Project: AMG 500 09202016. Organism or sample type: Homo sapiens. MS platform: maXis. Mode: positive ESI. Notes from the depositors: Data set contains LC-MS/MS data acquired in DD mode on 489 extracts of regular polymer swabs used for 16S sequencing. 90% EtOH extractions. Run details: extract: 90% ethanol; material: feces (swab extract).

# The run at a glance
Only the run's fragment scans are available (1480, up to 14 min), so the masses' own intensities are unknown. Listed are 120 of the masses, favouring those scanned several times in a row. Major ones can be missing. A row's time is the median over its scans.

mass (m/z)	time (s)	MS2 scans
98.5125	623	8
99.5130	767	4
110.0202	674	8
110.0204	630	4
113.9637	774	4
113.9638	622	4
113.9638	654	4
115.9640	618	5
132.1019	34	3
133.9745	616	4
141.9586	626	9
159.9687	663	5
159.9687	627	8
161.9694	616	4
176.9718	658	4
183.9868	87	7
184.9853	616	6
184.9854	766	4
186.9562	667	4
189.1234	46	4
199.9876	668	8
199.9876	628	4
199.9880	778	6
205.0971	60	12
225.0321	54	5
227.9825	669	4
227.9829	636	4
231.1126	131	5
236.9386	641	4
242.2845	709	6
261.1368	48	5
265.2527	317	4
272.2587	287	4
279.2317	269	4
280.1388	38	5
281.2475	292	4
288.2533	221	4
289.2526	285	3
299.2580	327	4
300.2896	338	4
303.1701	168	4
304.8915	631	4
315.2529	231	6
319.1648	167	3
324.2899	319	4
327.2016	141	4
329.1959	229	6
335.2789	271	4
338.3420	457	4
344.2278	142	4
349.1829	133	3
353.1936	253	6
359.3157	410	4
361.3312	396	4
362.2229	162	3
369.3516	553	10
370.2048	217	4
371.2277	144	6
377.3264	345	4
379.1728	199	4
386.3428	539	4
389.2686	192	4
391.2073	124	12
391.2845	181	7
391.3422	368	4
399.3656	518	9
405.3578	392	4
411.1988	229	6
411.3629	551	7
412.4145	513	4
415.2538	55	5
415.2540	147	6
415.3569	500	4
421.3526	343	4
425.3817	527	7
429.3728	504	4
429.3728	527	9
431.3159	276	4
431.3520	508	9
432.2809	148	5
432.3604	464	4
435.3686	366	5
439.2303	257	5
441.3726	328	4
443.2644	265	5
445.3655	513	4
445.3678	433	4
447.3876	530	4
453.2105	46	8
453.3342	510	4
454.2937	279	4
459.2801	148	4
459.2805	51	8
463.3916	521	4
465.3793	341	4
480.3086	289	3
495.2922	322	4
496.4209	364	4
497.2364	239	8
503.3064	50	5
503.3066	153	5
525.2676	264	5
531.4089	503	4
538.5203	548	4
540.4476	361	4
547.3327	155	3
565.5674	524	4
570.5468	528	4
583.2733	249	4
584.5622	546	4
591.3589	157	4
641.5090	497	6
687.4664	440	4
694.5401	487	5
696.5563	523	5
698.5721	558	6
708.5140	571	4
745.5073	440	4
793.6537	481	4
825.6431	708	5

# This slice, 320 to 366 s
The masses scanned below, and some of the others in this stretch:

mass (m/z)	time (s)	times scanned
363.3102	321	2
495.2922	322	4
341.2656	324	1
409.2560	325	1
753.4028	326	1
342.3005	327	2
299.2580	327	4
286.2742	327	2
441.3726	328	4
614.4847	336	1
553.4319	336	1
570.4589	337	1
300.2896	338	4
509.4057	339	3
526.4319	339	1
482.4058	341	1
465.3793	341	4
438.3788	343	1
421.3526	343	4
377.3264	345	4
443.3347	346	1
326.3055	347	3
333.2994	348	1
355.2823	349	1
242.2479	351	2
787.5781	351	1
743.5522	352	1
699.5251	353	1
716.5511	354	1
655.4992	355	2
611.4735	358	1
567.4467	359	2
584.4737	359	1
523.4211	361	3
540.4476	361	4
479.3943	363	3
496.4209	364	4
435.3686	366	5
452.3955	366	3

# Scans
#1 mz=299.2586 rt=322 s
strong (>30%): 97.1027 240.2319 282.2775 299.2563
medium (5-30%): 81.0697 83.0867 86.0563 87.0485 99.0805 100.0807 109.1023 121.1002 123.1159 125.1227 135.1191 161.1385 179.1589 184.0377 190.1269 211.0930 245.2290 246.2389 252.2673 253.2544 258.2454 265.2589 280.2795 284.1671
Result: Ion formula C18H35O3+; adduct and structure open. This scan alone may not settle the call. Much of the strong signal is not assigned to this ion.

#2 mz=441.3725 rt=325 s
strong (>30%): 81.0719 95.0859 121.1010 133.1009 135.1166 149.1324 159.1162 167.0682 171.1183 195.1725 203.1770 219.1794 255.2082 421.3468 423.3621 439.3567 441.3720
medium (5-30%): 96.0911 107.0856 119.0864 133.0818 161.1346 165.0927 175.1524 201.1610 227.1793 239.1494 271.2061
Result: Ion formula C30H49O2+; adduct and structure open.

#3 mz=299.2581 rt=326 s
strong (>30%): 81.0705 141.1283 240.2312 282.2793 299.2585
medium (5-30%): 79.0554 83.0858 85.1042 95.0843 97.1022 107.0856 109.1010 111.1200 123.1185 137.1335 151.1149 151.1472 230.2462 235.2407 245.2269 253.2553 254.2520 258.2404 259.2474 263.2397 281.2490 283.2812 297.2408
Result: Ion formula C18H35O3+; adduct and structure open. This scan alone may not settle the call.

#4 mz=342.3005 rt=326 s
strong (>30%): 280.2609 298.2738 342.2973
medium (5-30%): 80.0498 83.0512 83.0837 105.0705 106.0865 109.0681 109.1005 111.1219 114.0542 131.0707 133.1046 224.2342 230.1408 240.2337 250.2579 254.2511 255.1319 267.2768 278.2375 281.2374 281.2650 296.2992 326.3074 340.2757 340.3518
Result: Fragments with one fitting formula: 131.0707 C6H11O3+, 106.0865 C4H12NO2+, 80.0498 C5H6N+.

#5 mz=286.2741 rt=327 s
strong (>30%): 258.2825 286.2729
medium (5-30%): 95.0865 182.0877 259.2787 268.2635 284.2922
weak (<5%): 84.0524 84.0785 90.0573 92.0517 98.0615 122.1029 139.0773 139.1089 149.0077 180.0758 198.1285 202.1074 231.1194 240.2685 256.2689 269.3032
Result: Best ion formula, uncertain: C17H36NO2+.

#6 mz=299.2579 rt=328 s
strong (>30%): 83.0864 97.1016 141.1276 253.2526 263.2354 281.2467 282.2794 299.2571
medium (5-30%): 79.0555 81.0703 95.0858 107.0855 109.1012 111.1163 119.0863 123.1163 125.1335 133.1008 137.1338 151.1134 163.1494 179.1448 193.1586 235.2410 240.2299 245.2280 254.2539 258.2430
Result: Ion C18H35O3+, likely [M+H]+ of C18H34O3; structure open.
Ranked candidates for C18H34O3 [M+H]+: 10-Oxooctadecanoic acid, CCCCCCCCC(=O)CCCCCCCCC(=O)O: 26%; FA 18:1+1O, CCCCCCCCC1OC1CCCCCCCC(=O)O: 5%; not listed: 69%
Peak assignments: 299.2571 precursor; 253.2526 C17H33O+ loss of CH2O2; 141.1276 C9H17O+; 133.1008 C10H13+; 125.1335 C9H17+; 123.1163 C9H15+; 119.0863 C9H11+; 111.1163 C8H15+; 109.1012 C8H13+; 107.0855 C8H11+; 97.1016 C7H13+; 95.0858 C7H11+; 83.0864 C6H11+; 81.0703 C6H9+

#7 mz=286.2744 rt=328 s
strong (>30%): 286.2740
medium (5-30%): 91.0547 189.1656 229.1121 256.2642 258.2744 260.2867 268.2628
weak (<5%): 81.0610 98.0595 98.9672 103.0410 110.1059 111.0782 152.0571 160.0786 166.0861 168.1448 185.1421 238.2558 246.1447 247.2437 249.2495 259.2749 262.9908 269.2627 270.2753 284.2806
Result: Ion C17H36NO2+, likely [M+H]+ of C17H35NO2; structure open.

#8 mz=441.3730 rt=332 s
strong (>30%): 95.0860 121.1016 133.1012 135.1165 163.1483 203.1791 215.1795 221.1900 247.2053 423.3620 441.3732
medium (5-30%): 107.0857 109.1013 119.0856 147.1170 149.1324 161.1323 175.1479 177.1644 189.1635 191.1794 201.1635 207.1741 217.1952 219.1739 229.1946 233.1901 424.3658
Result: Ion formula C30H49O2+; adduct and structure open.
Peak assignments: 441.3732 precursor; 423.3620 C30H47O+ loss of H2O; 247.2053 C17H27O+; 233.1901 C16H25O+; 229.1946 C17H25+; 221.1900 C15H25O+; 219.1739 C15H23O+; 217.1952 C16H25+; 215.1795 C16H23+; 207.1741 C14H23O+; 203.1791 C15H23+; 201.1635 C15H21+; 191.1794 C14H23+; 189.1635 C14H21+; 177.1644 C13H21+; 175.1479 C13H19+; 163.1483 C12H19+; 161.1323 C12H17+; 149.1324 C11H17+; 147.1170 C11H15+; 135.1165 C10H15+; 133.1012 C10H13+; 121.1016 C9H13+; 119.0856 C9H11+; 109.1013 C8H13+; 107.0857 C8H11+; 95.0860 C7H11+

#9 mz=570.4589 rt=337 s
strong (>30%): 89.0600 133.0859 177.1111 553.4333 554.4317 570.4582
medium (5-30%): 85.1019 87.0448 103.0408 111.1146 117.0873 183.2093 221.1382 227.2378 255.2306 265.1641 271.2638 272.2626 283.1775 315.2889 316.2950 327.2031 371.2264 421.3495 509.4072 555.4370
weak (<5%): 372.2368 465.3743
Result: Ion C29H64NO9+, likely [M+NH4]+ of C29H60O9; structure open.

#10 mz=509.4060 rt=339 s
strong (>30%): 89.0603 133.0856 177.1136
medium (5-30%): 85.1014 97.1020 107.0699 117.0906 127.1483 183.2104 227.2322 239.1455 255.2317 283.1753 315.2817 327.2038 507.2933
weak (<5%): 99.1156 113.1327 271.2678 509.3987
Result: Ion C27H57O8+, likely [M+H]+ of C27H56O8; structure open. Likely class: Organooxygen compounds.
Ranked candidates for C27H56O8 [M+H]+: CCCCCCCCCCCCCOCCOCCOCCOCCOCCOCCOCCO: 13%; CC(C)CCCCCCCCCCOCCOCCOCCOCCOCCOCCOCCO: 9%; not listed: 78%
Peak assignments: 283.1753 C12H27O7+; 255.2317 C16H31O2+; 183.2104 C13H27+; 127.1483 C9H19+; 117.0906 C6H13O2+; 113.1327 C8H17+; 107.0699 C4H11O3+; 97.1020 C7H13+; 85.1014 C6H13+

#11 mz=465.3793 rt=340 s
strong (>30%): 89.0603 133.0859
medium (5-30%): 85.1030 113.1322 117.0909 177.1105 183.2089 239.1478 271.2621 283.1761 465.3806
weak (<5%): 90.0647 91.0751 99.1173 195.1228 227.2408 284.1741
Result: Ion C25H53O7+, likely [M+H]+ of C25H52O7; structure open. Likely class: Organooxygen compounds.
Peak assignments: 465.3806 precursor; 283.1761 C12H27O7+; 195.1228 C8H19O5+; 117.0909 C6H13O2+; 113.1322 C8H17+; 99.1173 C7H15+; 91.0751 C4H11O2+

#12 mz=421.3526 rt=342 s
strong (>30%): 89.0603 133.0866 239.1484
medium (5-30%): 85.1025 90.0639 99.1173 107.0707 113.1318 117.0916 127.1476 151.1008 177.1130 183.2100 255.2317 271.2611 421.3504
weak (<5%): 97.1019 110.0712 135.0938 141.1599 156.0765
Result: Ion C23H49O6+, likely [M+H]+ of C23H48O6; structure open.
Ranked candidates for C23H48O6 [M+H]+: 2-[2-[2-[2-(2-tridecoxyethoxy)ethoxy]ethoxy]ethoxy]ethanol, CCCCCCCCCCCCCOCCOCCOCCOCCOCCO: 46%; CC(C)CC(C)CC(C)CC(C)COCCOCCOCCOCCOCCO: 4%; CC(C)CC(C)CCCC(C)CCOCCOCCOCCOCCOCCO: 3%; not listed: 47%
Peak assignments: 421.3504 precursor; 239.1484 C10H23O6+; 183.2100 C13H27+; 127.1476 C9H19+; 117.0916 C6H13O2+; 113.1318 C8H17+; 107.0707 C4H11O3+; 99.1173 C7H15+; 97.1019 C7H13+

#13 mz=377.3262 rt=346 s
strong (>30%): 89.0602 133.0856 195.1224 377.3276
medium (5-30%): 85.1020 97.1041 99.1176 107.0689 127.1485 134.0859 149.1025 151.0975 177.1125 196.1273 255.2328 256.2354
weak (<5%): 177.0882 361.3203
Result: Ion C21H45O5+, likely [M+H]+ of C21H44O5; structure open.
Ranked candidates for C21H44O5 [M+H]+: 2-[2-[2-(2-tridecoxyethoxy)ethoxy]ethoxy]ethanol, CCCCCCCCCCCCCOCCOCCOCCOCCO: 43%; 2-[2-[2-[2-(11-methyldodecoxy)ethoxy]ethoxy]ethoxy]ethanol, CC(C)CCCCCCCCCCOCCOCCOCCOCCO: 5%; not listed: 52%
Peak assignments: 377.3276 precursor; 195.1224 C8H19O5+; 151.0975 C6H15O4+; 127.1485 C9H19+; 99.1176 C7H15+; 85.1020 C6H13+

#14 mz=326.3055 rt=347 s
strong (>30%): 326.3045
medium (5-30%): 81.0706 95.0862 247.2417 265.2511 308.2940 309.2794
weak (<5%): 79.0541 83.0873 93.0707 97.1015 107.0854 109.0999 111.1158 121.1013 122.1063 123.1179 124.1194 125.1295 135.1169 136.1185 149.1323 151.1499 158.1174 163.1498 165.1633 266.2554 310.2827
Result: Ion formula C20H40NO2+; adduct and structure open.
Peak assignments: 326.3045 precursor; 309.2794 C20H37O2+ loss of NH3; 247.2417 C18H31+; 165.1633 C12H21+; 158.1174 C8H16NO2+; 149.1323 C11H17+; 135.1169 C10H15+; 123.1179 C9H15+; 121.1013 C9H13+; 107.0854 C8H11+; 97.1015 C7H13+; 95.0862 C7H11+; 93.0707 C7H9+; 81.0706 C6H9+; 79.0541 C6H7+

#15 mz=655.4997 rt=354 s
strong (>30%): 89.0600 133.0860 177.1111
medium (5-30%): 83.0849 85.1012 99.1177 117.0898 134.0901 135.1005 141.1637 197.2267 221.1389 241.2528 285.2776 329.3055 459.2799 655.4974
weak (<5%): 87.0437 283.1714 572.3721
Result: Ion C34H71O11+, likely [M+H]+ of C34H70O11; structure open.
Ranked candidates for C34H70O11 [M+H]+: CCCCCCCCCCCCCCOCCOCCOCCOCCOCCOCCOCCOCCOCCOCCO: 47%; not listed: 53%
Peak assignments: 655.4974 precursor; 459.2799 C20H43O11+; 329.3055 C20H41O3+; 241.2528 C16H33O+; 221.1389 C10H21O5+; 197.2267 C14H29+; 141.1637 C10H21+; 133.0860 C6H13O3+; 99.1177 C7H15+; 89.0600 C4H9O2+; 87.0437 C4H7O2+; 85.1012 C6H13+; 83.0849 C6H11+

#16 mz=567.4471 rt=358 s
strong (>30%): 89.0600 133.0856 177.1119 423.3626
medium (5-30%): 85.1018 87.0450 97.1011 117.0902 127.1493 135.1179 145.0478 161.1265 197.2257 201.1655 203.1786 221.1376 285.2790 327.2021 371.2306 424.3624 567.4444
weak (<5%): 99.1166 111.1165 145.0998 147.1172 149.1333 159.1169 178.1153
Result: Ion C30H63O9+, likely [M+H]+ of C30H62O9; structure open.
Ranked candidates for C30H62O9 [M+H]+: CCCCCCCCCCCCCCOCCOCCOCCOCCOCCOCCOCCOCCO: 44%; not listed: 56%
Peak assignments: 567.4444 precursor; 327.2021 C14H31O8+; 285.2790 C18H37O2+; 221.1376 C10H21O5+; 203.1786 C15H23+; 197.2257 C14H29+; 177.1119 C8H17O4+; 159.1169 C12H15+; 149.1333 C11H17+; 147.1172 C11H15+; 135.1179 C10H15+; 133.0856 C6H13O3+; 117.0902 C6H13O2+; 111.1165 C8H15+; 99.1166 C7H15+; 97.1011 C7H13+; 89.0600 C4H9O2+; 87.0450 C4H7O2+; 85.1018 C6H13+

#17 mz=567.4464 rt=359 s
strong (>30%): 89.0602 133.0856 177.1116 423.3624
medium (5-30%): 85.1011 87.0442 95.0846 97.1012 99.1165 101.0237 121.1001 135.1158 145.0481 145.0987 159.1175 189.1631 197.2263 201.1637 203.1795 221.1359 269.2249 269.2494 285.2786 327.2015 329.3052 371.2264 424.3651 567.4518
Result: Ion C30H63O9+, likely [M+H]+ of C30H62O9; structure open. This scan alone may not settle the call.
Ranked candidates for C30H62O9 [M+H]+: CCCCCCCCCCCCCCOCCOCCOCCOCCOCCOCCOCCOCCO: 39%; not listed: 61%
Peak assignments: 567.4518 precursor; 329.3052 C20H41O3+; 327.2015 C14H31O8+; 285.2786 C18H37O2+; 203.1795 C15H23+; 201.1637 C15H21+; 197.2263 C14H29+; 189.1631 C14H21+; 177.1116 C8H17O4+; 159.1175 C12H15+; 133.0856 C6H13O3+; 101.0237 C4H5O3+; 99.1165 C7H15+; 97.1012 C7H13+; 89.0602 C4H9O2+; 87.0442 C4H7O2+; 85.1011 C6H13+

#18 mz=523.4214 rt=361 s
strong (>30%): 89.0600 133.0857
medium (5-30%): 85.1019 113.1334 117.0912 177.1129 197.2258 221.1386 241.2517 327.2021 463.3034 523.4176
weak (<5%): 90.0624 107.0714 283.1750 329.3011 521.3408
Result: Ion C28H59O8+, likely [M+H]+ of C28H58O8; structure open.
Ranked candidates for C28H58O8 [M+H]+: CCCCCCCCCCCCCCOCCOCCOCCOCCOCCOCCOCCO: 45%; not listed: 55%
Peak assignments: 523.4176 precursor; 327.2021 C14H31O8+; 283.1750 C12H27O7+; 197.2258 C14H29+; 117.0912 C6H13O2+; 113.1334 C8H17+; 85.1019 C6H13+

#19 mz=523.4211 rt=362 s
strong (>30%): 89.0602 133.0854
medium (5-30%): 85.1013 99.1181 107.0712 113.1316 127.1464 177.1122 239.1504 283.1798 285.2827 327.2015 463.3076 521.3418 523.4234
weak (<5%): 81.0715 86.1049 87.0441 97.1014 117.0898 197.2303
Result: Ion C28H59O8+, likely [M+H]+ of C28H58O8; structure open.
Ranked candidates for C28H58O8 [M+H]+: CCCCCCCCCCCCCCOCCOCCOCCOCCOCCOCCOCCO: 45%; not listed: 55%
Peak assignments: 523.4234 precursor; 327.2015 C14H31O8+; 113.1316 C8H17+; 107.0712 C4H11O3+; 97.1014 C7H13+; 87.0441 C4H7O2+; 85.1013 C6H13+

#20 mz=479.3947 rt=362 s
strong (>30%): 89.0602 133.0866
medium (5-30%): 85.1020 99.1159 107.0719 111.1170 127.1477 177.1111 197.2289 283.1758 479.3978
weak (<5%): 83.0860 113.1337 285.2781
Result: Ion C26H55O7+, likely [M+H]+ of C26H54O7; structure open.
Ranked candidates for C26H54O7 [M+H]+: 3,6,9,12,15,18-Hexaoxadotriacontan-1-ol, CCCCCCCCCCCCCCOCCOCCOCCOCCOCCOCCO: 47%; not listed: 53%
Peak assignments: 479.3978 precursor; 285.2781 C18H37O2+; 283.1758 C12H27O7+; 127.1477 C9H19+; 111.1170 C8H15+; 85.1020 C6H13+; 83.0860 C6H11+

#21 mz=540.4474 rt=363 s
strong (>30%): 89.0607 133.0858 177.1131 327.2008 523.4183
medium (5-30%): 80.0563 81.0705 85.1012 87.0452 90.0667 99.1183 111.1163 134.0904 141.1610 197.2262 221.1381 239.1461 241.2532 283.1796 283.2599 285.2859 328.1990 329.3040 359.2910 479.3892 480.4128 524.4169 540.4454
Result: Elutes with scan 18, and the two masses fit one molecule, C28H58O8, as [M+H]+ there and [M+NH4]+ here. So this ion is probably C28H62NO8+.
Peak assignments: 540.4454 precursor; 524.4169 C27H58NO8+ loss of CH4; 327.2008 C14H31O8+; 241.2532 C16H33O+; 197.2262 C14H29+; 111.1163 C8H15+; 85.1012 C6H13+; 81.0705 C6H9+

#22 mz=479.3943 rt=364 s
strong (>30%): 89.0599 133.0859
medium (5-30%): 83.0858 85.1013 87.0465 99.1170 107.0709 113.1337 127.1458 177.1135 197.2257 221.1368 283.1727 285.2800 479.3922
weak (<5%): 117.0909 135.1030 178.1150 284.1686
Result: Ion C26H55O7+, likely [M+H]+ of C26H54O7; structure open.
Ranked candidates for C26H54O7 [M+H]+: 3,6,9,12,15,18-Hexaoxadotriacontan-1-ol, CCCCCCCCCCCCCCOCCOCCOCCOCCOCCOCCO: 47%; not listed: 53%
Peak assignments: 479.3922 precursor; 285.2800 C18H37O2+; 197.2257 C14H29+; 117.0909 C6H13O2+; 107.0709 C4H11O3+; 99.1170 C7H15+; 85.1013 C6H13+; 83.0858 C6H11+

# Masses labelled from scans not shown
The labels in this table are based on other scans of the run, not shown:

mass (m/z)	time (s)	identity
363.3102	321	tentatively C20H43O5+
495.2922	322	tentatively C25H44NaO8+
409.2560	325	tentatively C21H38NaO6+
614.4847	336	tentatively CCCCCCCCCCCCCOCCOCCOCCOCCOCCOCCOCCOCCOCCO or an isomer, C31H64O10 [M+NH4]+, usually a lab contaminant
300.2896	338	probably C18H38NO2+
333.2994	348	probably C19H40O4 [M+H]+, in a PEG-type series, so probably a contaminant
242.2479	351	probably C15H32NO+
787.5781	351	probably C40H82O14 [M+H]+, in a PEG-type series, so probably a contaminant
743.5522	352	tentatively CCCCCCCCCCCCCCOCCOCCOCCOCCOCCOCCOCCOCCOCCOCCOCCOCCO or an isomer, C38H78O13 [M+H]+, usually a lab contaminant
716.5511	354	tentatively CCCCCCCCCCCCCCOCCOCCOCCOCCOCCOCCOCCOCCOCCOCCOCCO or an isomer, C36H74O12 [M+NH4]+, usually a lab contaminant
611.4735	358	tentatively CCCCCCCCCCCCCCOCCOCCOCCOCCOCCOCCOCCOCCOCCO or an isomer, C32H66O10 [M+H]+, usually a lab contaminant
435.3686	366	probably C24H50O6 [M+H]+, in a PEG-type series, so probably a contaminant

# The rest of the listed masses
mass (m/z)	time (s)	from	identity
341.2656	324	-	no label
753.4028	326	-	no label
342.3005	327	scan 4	no label
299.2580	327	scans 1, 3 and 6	probably C18H34O3 [M+H]+
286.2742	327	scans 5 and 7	probably C17H35NO2 [M+H]+
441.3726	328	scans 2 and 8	probably C30H49O2+
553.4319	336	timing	probably [M+H]+ of the molecule that gives 570.4589 (C29H60O9), in a PEG-type series, so probably a contaminant
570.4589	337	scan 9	probably C29H60O9 [M+NH4]+, in a PEG-type series, so probably a contaminant
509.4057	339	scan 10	probably C27H56O8 [M+H]+, in a PEG-type series, so probably a contaminant
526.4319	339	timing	probably [M+NH4]+ of the molecule that gives 509.4057 (C27H56O8), in a PEG-type series, so probably a contaminant
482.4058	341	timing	probably [M+NH4]+ of the molecule that gives 465.3793 (C25H52O7), in a PEG-type series, so probably a contaminant
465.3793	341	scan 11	probably C25H52O7 [M+H]+, in a PEG-type series, so probably a contaminant
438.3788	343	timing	probably [M+NH4]+ of the molecule that gives 421.3526 (C23H48O6), in a PEG-type series, so probably a contaminant
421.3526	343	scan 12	probably C23H48O6 [M+H]+, in a PEG-type series, so probably a contaminant
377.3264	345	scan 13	probably C21H44O5 [M+H]+, in a PEG-type series, so probably a contaminant
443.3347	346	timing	probably [M+Na]+ of the molecule that gives 421.3526 (C23H48O6), in a PEG-type series, so probably a contaminant
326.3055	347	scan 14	C20H40NO2+
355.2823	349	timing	probably [M+Na]+ of the molecule that gives 333.2994 (C19H40O4), in a PEG-type series, so probably a contaminant
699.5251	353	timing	probably [M+H]+ of the molecule that gives 716.5511 (C36H74O12), usually a lab contaminant
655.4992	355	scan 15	probably C34H70O11 [M+H]+, in a PEG-type series, so probably a contaminant
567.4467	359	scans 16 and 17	probably C30H62O9 [M+H]+, in a PEG-type series, so probably a contaminant
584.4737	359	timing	probably [M+NH4]+ of the molecule that gives 567.4467 (C30H62O9), in a PEG-type series, so probably a contaminant
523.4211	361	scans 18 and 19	probably C28H58O8 [M+H]+, in a PEG-type series, so probably a contaminant
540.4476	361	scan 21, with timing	probably [M+NH4]+ of the molecule that gives 523.4211 (C28H58O8), in a PEG-type series, so probably a contaminant
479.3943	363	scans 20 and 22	probably C26H54O7 [M+H]+, in a PEG-type series, so probably a contaminant
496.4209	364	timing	probably [M+NH4]+ of the molecule that gives 479.3943 (C26H54O7), in a PEG-type series, so probably a contaminant
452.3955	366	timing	probably [M+NH4]+ of the molecule that gives 435.3686 (C24H50O6), in a PEG-type series, so probably a contaminant

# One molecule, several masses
- At 337 s, 2 masses probably come from one molecule, C29H60O9, in a PEG-type series, so probably a contaminant: 570.4589 [M+NH4]+ and 553.4319 [M+H]+.
- At 339 s, 2 masses probably come from one molecule, C27H56O8, in a PEG-type series, so probably a contaminant: 509.4057 [M+H]+ and 526.4319 [M+NH4]+.
- At 341 s, 2 masses probably come from one molecule, C25H52O7, in a PEG-type series, so probably a contaminant: 465.3793 [M+H]+ and 482.4058 [M+NH4]+.
- At 343 s, 3 masses probably come from one molecule, C23H48O6, in a PEG-type series, so probably a contaminant: 421.3526 [M+H]+, 443.3347 [M+Na]+ and 438.3788 [M+NH4]+.
- At 348 s, 2 masses probably come from one molecule, C19H40O4, in a PEG-type series, so probably a contaminant: 333.2994 [M+H]+ and 355.2823 [M+Na]+.
- At 354 s, 2 masses probably come from one molecule, tentatively CCCCCCCCCCCCCCOCCOCCOCCOCCOCCOCCOCCOCCOCCOCCOCCO or an isomer (C36H74O12), usually a lab contaminant: 716.5511 [M+NH4]+ and 699.5251 [M+H]+.
- At 359 s, 2 masses probably come from one molecule, C30H62O9, in a PEG-type series, so probably a contaminant: 567.4467 [M+H]+ and 584.4737 [M+NH4]+.
- At 361 s, 2 masses probably come from one molecule, C28H58O8, in a PEG-type series, so probably a contaminant: 523.4211 [M+H]+ and 540.4476 [M+NH4]+.
- At 363 s, 2 masses probably come from one molecule, C26H54O7, in a PEG-type series, so probably a contaminant: 479.3943 [M+H]+ and 496.4209 [M+NH4]+.
- At 366 s, 2 masses probably come from one molecule, C24H50O6, in a PEG-type series, so probably a contaminant: 435.3686 [M+H]+ and 452.3955 [M+NH4]+.